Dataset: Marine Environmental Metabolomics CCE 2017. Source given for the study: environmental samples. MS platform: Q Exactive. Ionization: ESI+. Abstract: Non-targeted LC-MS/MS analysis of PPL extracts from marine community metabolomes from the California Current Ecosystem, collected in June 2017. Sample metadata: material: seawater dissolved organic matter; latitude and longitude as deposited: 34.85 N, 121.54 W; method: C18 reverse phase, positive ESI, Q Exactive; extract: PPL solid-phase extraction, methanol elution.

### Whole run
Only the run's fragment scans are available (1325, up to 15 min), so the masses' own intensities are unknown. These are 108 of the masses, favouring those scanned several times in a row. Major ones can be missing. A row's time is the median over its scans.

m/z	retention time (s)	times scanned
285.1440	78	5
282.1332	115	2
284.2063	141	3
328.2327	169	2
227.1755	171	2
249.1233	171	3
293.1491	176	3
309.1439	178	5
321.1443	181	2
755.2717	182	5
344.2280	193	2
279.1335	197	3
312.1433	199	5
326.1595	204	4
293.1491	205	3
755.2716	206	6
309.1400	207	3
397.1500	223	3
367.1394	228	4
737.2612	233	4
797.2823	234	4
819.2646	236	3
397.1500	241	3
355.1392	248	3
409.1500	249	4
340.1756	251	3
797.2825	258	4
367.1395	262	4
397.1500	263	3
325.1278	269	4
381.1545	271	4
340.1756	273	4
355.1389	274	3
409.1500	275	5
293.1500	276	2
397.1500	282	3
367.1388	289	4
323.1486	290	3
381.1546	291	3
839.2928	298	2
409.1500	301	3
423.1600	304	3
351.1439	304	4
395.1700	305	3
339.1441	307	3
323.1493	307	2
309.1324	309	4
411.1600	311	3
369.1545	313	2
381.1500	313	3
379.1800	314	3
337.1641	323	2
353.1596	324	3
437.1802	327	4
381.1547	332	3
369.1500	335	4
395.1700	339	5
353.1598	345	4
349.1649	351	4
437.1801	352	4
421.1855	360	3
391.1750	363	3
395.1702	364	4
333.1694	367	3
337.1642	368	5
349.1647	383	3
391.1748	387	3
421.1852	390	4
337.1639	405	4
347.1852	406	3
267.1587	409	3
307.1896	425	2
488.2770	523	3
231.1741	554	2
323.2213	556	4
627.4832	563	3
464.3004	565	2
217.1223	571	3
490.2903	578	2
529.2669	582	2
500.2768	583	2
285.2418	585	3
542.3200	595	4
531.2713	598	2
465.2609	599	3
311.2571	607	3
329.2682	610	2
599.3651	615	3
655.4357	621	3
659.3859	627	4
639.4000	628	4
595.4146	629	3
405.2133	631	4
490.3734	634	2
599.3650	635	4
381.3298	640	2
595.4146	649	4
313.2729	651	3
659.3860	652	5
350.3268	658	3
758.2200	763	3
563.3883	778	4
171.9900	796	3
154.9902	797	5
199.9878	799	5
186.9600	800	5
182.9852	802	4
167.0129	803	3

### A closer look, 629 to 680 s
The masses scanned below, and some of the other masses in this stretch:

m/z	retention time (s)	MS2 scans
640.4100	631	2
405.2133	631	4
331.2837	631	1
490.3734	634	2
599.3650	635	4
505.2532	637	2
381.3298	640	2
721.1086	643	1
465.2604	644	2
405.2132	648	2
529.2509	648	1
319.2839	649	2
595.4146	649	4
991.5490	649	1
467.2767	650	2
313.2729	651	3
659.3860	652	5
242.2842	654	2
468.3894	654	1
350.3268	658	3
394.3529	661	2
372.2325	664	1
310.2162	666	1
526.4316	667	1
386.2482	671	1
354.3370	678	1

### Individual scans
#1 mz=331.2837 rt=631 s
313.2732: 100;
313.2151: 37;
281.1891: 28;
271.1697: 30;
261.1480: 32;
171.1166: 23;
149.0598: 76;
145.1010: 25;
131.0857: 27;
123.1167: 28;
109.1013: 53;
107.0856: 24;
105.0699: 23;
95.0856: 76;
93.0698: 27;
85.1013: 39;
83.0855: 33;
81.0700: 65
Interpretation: C19H39O4+; most likely C19H38O4 as [M+H]+. No structure assigned.
Peak formulas, by exact mass:
m/z 313.2732 C19H37O3+ (H2O lost)
m/z 131.0857 C10H11+
m/z 123.1167 C9H15+
m/z 109.1013 C8H13+
m/z 107.0856 C8H11+
m/z 105.0699 C8H9+
m/z 95.0856 C7H11+
m/z 93.0698 C7H9+
m/z 85.1013 C6H13+
m/z 83.0855 C6H11+
m/z 81.0700 C6H9+

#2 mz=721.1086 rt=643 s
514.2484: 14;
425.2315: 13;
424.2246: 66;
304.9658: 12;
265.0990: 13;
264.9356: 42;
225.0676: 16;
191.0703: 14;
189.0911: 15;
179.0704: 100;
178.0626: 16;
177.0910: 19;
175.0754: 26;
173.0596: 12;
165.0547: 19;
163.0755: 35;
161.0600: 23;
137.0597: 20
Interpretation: No formula scored well. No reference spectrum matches.

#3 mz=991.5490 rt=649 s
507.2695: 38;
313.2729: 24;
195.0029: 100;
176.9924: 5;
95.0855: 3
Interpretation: Ion formula C44H90NaO18P2+; adduct and structure open. Likely class: Glycerophospholipids.
Peak formulas, by exact mass:
m/z 313.2729 C19H37O3+
m/z 195.0029 C3H9NaO6P+
m/z 176.9924 C3H7NaO5P+

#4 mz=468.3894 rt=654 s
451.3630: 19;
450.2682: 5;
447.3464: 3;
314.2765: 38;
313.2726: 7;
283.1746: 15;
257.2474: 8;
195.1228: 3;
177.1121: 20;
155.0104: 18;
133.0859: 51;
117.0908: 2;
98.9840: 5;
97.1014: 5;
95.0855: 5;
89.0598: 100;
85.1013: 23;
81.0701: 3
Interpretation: C24H54NO7+; most likely C24H50O7 as [M+NH4]+. No structure assigned. Likely class: Organooxygen compounds.
Structure candidates for C24H50O7 [M+NH4]+, most likely first:
Hexaethylene glycol monododecyl ether, CCCCCCCCCCCCOCCOCCOCCOCCOCCOCCO, p=0.46
other, p=0.54
Peak formulas, by exact mass:
m/z 451.3630 C24H51O7+ (NH3 lost)
m/z 283.1746 C12H27O7+
m/z 257.2474 C16H33O2+
m/z 97.1014 C7H13+
m/z 95.0855 C7H11+
m/z 85.1013 C6H13+

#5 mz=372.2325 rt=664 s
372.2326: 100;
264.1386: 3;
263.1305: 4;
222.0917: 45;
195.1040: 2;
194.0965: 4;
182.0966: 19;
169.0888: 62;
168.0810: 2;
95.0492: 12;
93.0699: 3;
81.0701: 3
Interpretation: C26H30NO+; most likely C26H29NO as [M+H]+. No structure assigned.
Peak formulas, by exact mass:
m/z 372.2326 C26H30NO+ precursor
m/z 264.1386 C18H18NO+
m/z 222.0917 C15H12NO+
m/z 194.0965 C14H12N+
m/z 182.0966 C13H12N+
m/z 169.0888 C12H11N+•
m/z 95.0492 C6H7O+
m/z 93.0699 C7H9+
m/z 81.0701 C6H9+

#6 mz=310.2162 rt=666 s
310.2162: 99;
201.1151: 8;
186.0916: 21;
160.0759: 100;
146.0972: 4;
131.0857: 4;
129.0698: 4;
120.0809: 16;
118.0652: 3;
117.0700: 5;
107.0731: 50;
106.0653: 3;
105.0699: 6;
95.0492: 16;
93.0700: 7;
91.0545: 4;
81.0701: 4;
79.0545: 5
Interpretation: C21H28NO+; most likely C21H27NO as [M+H]+. No structure assigned.
Peak formulas, by exact mass:
m/z 310.2162 C21H28NO+ precursor
m/z 186.0916 C12H12NO+
m/z 160.0759 C10H10NO+
m/z 120.0809 C8H10N+
m/z 117.0700 C9H9+
m/z 107.0731 C7H9N+•
m/z 105.0699 C8H9+
m/z 95.0492 C6H7O+
m/z 93.0700 C7H9+
m/z 91.0545 C7H7+
m/z 81.0701 C6H9+
m/z 79.0545 C6H7+

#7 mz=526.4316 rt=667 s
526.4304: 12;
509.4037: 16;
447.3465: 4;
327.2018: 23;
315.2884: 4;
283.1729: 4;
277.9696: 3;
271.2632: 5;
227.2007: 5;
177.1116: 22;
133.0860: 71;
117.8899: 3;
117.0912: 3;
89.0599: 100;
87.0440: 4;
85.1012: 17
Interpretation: C27H60NO8+; most likely C27H56O8 as [M+NH4]+. No structure assigned. Likely class: Organooxygen compounds.
Structure candidates for C27H56O8 [M+NH4]+, most likely first:
CCCCCCCCCCCCCOCCOCCOCCOCCOCCOCCOCCO, p=0.19
CCCCCCCCCCCC(C)OCCOCCOCCOCCOCCOCCOCCO (in silico), p=0.10
other, p=0.71
Peak formulas, by exact mass:
m/z 526.4304 C27H60NO8+ precursor
m/z 509.4037 C27H57O8+ (NH3 lost)
m/z 327.2018 C14H31O8+
m/z 271.2632 C17H35O2+
m/z 227.2007 C14H27O2+
m/z 85.1012 C6H13+

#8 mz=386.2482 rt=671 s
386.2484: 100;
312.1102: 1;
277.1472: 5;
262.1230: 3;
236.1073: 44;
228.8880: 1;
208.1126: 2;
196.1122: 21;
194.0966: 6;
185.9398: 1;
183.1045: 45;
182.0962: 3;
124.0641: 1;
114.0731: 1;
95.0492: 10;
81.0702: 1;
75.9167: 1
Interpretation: Ion C27H32NO+; neutral C27H31NO, RDBE 13; structure open.
Peak formulas, by exact mass:
m/z 386.2484 C27H32NO+ precursor
m/z 277.1472 C19H19NO+•
m/z 262.1230 C18H16NO+
m/z 236.1073 C16H14NO+
m/z 196.1122 C14H14N+
m/z 194.0966 C14H12N+
m/z 183.1045 C13H13N+•
m/z 182.0962 C13H12N+
m/z 95.0492 C6H7O+

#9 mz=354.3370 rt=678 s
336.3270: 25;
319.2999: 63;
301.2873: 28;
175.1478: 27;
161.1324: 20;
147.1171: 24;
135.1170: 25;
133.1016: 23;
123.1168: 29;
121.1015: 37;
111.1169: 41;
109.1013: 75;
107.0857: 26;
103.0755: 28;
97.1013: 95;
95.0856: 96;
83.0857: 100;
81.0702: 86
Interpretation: Ion formula C22H44NO2+; adduct and structure open.
Peak formulas, by exact mass:
m/z 336.3270 C22H42NO+ (H2O lost)
m/z 319.2999 C22H39O+ (H2O + NH3 lost)
m/z 175.1478 C13H19+
m/z 161.1324 C12H17+
m/z 147.1171 C11H15+
m/z 135.1170 C10H15+
m/z 123.1168 C9H15+
m/z 121.1015 C9H13+
m/z 111.1169 C8H15+
m/z 109.1013 C8H13+
m/z 107.0857 C8H11+
m/z 103.0755 C5H11O2+
m/z 97.1013 C7H13+
m/z 95.0856 C7H11+
m/z 83.0857 C6H11+
m/z 81.0702 C6H9+

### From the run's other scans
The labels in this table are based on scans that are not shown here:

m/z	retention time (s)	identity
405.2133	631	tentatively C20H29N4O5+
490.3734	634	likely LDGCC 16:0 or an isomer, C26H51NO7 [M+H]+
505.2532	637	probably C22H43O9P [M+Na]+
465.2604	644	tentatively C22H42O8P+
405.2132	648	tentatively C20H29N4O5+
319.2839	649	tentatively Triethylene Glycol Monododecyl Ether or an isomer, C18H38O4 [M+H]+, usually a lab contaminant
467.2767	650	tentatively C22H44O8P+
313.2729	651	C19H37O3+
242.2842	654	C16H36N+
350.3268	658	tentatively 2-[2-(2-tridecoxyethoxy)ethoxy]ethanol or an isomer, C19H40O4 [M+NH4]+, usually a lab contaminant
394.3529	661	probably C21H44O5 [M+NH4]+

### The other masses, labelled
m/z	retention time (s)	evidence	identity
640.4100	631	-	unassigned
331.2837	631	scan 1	probably C19H38O4 [M+H]+
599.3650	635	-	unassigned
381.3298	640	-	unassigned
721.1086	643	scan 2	unassigned
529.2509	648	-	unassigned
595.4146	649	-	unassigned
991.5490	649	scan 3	C44H90NaO18P2+
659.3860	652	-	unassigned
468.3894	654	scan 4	probably C24H50O7 [M+NH4]+
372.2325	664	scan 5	probably C26H29NO [M+H]+
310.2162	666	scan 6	probably C21H27NO [M+H]+
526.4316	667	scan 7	probably C27H56O8 [M+NH4]+
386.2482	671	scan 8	C27H32NO+
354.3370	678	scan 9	C22H44NO2+